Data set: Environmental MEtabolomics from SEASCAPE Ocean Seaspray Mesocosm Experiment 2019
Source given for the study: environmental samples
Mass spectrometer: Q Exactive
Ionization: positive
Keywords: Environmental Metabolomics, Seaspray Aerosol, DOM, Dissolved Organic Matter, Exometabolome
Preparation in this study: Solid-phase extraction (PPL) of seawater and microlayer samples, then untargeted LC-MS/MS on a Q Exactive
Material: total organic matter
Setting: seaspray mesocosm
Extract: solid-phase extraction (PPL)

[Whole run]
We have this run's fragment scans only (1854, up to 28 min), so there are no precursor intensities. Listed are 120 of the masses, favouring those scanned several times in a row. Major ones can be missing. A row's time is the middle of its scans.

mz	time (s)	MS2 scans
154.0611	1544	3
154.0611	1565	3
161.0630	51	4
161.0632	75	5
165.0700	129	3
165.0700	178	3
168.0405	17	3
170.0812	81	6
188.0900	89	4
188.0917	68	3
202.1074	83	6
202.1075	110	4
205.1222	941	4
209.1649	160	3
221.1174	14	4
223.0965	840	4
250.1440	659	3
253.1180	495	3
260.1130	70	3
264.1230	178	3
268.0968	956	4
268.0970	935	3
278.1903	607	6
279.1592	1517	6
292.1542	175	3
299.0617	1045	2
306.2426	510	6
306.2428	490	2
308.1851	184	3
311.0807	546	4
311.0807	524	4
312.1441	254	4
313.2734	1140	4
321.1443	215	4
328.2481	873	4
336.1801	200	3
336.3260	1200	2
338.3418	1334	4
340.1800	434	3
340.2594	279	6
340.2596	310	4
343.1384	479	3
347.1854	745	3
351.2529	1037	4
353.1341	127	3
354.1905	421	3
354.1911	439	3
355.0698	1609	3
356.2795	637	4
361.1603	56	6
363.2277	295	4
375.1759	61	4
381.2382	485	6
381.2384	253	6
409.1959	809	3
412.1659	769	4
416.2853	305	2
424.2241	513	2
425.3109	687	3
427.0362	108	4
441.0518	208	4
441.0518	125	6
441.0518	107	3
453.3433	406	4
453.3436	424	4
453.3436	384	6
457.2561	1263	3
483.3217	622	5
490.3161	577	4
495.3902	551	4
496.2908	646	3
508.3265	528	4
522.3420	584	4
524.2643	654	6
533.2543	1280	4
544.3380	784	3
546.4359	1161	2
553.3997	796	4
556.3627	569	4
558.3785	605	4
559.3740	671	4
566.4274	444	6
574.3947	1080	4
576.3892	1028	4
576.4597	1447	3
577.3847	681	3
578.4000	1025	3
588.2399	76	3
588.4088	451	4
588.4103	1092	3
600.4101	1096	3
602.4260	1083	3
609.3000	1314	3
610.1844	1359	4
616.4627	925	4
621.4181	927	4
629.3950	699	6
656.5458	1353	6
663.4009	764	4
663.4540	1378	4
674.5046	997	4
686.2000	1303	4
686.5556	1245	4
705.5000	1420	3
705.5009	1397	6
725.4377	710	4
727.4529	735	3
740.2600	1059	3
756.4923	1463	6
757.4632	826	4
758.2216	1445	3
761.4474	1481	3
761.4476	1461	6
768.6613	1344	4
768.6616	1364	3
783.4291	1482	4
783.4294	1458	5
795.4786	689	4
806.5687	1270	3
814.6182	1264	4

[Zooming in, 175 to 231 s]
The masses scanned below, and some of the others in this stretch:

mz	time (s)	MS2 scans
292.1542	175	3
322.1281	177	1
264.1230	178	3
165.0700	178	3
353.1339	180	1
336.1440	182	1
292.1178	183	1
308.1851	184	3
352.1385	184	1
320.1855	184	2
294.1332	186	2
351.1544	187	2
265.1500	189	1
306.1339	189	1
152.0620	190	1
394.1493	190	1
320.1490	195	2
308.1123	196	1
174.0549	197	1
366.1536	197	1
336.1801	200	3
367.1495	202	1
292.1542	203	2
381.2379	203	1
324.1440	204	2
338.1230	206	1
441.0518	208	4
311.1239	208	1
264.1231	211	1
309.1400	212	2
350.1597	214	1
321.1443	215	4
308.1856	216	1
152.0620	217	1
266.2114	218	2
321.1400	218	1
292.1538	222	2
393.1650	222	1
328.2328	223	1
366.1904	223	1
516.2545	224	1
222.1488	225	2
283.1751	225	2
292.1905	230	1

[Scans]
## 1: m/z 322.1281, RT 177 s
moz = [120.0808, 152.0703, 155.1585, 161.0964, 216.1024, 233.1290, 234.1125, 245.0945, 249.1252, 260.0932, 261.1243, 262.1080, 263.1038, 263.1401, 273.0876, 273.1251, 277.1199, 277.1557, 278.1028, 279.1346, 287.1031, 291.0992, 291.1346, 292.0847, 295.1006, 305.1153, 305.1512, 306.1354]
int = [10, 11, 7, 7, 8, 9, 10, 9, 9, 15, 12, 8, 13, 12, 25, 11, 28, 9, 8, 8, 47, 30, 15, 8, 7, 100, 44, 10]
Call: Fragments with one fitting formula: 152.0703 C8H10NO2+, 120.0808 C8H10N+.

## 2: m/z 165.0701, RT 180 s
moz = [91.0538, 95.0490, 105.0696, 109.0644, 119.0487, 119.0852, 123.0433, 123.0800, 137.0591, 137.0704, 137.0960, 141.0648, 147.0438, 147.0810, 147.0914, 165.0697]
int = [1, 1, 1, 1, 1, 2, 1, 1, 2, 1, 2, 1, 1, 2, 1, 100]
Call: Unknown.

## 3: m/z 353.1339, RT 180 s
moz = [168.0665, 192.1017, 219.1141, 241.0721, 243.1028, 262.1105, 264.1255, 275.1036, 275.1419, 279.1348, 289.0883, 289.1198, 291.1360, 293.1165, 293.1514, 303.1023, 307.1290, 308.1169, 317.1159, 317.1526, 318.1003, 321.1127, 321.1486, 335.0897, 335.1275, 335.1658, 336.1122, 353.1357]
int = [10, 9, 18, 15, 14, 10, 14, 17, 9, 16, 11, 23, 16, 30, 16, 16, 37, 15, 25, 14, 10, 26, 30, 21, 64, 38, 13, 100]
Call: Best ion formula, uncertain: C16H21N2O7+. This spectrum alone may not be enough to confirm it.

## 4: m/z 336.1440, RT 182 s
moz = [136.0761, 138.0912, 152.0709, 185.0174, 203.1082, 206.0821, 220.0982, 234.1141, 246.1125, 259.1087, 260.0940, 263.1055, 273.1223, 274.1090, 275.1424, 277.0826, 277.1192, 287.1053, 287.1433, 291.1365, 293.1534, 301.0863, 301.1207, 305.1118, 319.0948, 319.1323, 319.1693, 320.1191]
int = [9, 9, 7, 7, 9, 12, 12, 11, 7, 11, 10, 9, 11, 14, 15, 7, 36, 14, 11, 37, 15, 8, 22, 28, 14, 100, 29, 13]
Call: Fragments with one fitting formula: 152.0709 C8H10NO2+, 138.0912 C8H12NO+, 136.0761 C8H10NO+.

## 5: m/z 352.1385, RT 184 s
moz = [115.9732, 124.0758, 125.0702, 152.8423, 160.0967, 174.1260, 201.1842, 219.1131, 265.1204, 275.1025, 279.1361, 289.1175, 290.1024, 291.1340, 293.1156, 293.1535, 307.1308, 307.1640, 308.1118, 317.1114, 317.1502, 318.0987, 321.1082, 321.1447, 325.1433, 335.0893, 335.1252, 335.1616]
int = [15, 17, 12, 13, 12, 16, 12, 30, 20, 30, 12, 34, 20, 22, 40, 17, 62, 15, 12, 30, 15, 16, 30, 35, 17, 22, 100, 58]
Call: Best ion formula, uncertain: C17H22NO7+. This spectrum alone may not be enough to confirm it. Some main peaks are unassigned, so the spectrum may be mixed.

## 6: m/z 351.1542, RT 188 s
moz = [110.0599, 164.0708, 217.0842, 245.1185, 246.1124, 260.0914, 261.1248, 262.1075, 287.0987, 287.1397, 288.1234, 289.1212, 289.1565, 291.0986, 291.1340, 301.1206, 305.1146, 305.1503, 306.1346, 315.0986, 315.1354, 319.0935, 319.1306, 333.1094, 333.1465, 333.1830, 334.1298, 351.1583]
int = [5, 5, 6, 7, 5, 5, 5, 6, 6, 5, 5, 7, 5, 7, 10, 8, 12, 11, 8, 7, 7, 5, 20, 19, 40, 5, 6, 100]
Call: Precursor loses C2H4O2 to 291.1340, C3H9NO2 to 260.0914. Fragments with one fitting formula: 110.0599 C6H8NO+.

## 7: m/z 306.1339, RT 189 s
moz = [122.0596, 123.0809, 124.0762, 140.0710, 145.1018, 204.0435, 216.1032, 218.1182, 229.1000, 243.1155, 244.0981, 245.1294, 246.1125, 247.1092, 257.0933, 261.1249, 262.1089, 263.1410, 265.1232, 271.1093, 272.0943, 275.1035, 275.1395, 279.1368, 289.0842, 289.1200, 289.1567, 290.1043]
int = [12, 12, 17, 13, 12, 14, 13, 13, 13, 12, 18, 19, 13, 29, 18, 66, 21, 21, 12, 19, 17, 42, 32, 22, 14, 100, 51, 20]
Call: Precursor loses C2H4O2 to 246.1125. Fragments with one fitting formula: 122.0596 C7H8NO+.

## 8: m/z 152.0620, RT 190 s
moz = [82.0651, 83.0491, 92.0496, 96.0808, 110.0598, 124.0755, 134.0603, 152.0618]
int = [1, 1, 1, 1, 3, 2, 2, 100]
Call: Unassigned.

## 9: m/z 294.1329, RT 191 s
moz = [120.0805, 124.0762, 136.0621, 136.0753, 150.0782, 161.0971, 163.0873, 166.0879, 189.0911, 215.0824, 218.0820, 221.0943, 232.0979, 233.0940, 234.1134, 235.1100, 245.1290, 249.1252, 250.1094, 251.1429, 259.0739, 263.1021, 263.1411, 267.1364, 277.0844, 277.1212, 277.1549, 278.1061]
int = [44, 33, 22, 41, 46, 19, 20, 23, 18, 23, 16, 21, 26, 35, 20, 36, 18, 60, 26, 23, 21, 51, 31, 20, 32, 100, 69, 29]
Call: Best ion formula, uncertain: C15H20NO5+. Some main peaks are unassigned, so the spectrum may be mixed.

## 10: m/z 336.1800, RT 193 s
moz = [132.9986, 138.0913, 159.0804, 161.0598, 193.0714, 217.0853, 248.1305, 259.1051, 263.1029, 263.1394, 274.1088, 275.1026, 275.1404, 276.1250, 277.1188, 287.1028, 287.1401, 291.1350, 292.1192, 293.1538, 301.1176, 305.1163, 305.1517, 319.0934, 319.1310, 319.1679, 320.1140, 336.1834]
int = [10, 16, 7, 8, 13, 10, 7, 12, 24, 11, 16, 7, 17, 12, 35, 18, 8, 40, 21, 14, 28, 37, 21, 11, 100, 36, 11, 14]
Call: Fragments with one fitting formula: 138.0913 C8H12NO+.

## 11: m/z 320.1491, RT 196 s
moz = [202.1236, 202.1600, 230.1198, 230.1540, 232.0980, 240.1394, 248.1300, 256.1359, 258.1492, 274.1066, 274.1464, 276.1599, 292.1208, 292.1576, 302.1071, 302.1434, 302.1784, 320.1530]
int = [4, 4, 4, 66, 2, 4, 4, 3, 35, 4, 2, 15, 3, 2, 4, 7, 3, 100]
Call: Precursor loses CO2 to 276.1599. Candidate ion formulas, none certain: C17H22NO5+ 0.88. The first would be C17H21NO5 as [M+H]+. Assuming C17H22NO5+: assigned ions: 276.1599 C16H22NO3+, 274.1066 C15H16NO4+, 258.1492 C16H20NO2+, 230.1540 C15H20NO+.

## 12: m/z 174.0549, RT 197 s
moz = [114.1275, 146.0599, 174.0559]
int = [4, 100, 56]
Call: Likely formula C10H7NO2 ([M+H]+, ion C10H8NO2+). (p = 0.95).
Annotated peaks:
146.0599 C9H8NO+
174.0559 precursor
Chance of each structure for C10H7NO2 [M+H]+:
2-quinolinecarboxylic acid, O=C(O)c1ccc2ccccc2n1: 0.30
N-Phenylmaleimide, O=C1C=CC(=O)N1c1ccccc1: 0.06
not listed: 0.64

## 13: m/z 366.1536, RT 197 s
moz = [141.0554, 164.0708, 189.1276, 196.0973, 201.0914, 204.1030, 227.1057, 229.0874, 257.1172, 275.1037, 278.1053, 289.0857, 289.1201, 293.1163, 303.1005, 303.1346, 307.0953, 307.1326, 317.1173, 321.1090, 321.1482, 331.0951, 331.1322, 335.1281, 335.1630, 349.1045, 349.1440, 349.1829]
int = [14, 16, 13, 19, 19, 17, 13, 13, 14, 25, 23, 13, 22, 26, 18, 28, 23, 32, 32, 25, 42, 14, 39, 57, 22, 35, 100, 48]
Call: No confident match or formula.

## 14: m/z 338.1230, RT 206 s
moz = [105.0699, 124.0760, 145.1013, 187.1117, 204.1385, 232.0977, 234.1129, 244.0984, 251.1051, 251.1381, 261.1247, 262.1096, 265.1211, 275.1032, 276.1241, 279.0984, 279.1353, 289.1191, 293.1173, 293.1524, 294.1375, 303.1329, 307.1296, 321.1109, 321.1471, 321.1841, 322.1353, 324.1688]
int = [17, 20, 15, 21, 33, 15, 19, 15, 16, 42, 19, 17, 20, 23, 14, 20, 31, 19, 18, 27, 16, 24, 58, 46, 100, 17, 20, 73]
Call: Fragments with one fitting formula: 145.1013 C11H13+, 124.0760 C7H10NO+, 105.0699 C8H9+.

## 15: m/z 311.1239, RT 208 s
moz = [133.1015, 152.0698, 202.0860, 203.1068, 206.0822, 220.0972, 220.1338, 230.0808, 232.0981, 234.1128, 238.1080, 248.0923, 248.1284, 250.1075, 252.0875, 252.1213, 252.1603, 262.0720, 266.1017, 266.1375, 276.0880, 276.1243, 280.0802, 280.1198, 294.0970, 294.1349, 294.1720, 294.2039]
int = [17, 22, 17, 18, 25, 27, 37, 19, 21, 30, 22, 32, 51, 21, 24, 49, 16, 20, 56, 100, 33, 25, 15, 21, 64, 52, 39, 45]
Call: Best ion formula, uncertain: C14H19N2O6+.

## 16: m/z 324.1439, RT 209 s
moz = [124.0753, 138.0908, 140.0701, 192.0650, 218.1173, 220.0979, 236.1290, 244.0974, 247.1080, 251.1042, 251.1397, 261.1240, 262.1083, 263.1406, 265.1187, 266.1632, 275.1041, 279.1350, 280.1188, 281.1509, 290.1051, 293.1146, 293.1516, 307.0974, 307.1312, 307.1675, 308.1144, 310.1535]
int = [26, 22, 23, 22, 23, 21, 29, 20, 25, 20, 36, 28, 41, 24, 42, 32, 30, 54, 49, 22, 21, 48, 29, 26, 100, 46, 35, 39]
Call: Best ion formula, uncertain: C16H22NO6+. This spectrum alone may not be enough to confirm it. Some main peaks are unassigned, so the spectrum may be mixed.

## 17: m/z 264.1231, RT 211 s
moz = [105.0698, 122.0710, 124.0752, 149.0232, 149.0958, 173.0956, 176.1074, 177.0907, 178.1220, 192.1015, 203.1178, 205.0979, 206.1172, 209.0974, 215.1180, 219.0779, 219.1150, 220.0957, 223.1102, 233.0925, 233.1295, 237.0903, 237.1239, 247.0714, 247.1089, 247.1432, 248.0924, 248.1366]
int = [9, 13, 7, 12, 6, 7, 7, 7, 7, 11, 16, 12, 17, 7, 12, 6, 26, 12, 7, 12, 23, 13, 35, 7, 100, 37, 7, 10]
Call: Best ion formula, uncertain: C14H18NO4+. Some main peaks are unassigned, so the spectrum may be mixed.

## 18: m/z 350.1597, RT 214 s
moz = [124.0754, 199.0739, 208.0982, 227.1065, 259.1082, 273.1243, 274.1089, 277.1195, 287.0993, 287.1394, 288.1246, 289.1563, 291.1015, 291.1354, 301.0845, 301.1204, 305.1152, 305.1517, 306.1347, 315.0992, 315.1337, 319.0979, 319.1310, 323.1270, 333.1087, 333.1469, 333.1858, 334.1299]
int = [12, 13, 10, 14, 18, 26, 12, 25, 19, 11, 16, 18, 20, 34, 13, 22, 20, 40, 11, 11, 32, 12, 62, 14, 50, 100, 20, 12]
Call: Fragments with one fitting formula: 124.0754 C7H10NO+.

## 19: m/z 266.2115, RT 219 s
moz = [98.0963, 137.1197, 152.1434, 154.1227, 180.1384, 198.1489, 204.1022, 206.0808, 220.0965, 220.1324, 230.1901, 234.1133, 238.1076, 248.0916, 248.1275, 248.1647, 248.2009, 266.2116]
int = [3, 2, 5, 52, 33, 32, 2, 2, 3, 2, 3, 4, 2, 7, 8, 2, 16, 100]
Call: The ion is C16H28NO2+. (p = 0.99).
Annotated peaks:
98.0963 C6H12N+
152.1434 C10H18N+
154.1227 C9H16NO+
180.1384 C11H18NO+
198.1489 C11H20NO2+
230.1901 C16H24N+
248.2009 C16H26NO+
266.2116 precursor

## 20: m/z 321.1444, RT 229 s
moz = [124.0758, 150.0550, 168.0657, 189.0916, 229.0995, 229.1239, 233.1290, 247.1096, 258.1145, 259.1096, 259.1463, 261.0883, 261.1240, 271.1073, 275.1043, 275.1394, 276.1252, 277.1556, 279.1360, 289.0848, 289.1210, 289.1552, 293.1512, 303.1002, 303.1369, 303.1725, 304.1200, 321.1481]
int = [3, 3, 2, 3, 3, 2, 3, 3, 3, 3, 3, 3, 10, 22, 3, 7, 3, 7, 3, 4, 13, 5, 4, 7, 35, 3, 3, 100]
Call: Precursor loses CO2 to 277.1556, CH2O2 to 275.1394, C2H4O2 to 261.1240. Fragments with one fitting formula: 168.0657 C8H10NO3+, 124.0758 C7H10NO+.

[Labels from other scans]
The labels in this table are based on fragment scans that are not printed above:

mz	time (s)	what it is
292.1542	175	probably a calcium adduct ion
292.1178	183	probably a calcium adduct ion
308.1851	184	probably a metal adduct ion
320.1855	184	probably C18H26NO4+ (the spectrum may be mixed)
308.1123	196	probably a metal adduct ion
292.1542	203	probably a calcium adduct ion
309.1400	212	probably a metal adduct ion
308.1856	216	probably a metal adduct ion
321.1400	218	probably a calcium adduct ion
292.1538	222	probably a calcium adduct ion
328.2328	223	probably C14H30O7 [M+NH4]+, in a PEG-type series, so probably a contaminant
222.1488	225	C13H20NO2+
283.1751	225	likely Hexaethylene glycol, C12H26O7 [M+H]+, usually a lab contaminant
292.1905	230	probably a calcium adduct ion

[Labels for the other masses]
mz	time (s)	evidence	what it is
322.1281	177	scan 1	unassigned
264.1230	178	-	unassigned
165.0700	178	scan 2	unassigned
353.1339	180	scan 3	tentatively C16H21N2O7+
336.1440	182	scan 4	unassigned
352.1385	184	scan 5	tentatively C17H22NO7+ (the spectrum may be mixed)
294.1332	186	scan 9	tentatively C15H20NO5+ (the spectrum may be mixed)
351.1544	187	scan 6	unassigned
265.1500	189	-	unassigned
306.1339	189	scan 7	unassigned
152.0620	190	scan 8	unassigned
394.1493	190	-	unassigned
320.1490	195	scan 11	unassigned
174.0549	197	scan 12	probably C10H7NO2 [M+H]+
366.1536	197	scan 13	unassigned
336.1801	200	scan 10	unassigned
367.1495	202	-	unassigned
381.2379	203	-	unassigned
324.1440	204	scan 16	tentatively C16H22NO6+ (the spectrum may be mixed)
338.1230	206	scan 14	unassigned
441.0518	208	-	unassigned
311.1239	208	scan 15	tentatively C14H19N2O6+
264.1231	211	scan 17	tentatively C14H18NO4+ (the spectrum may be mixed)
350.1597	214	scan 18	unassigned
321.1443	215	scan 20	unassigned
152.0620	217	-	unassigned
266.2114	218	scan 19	C16H28NO2+
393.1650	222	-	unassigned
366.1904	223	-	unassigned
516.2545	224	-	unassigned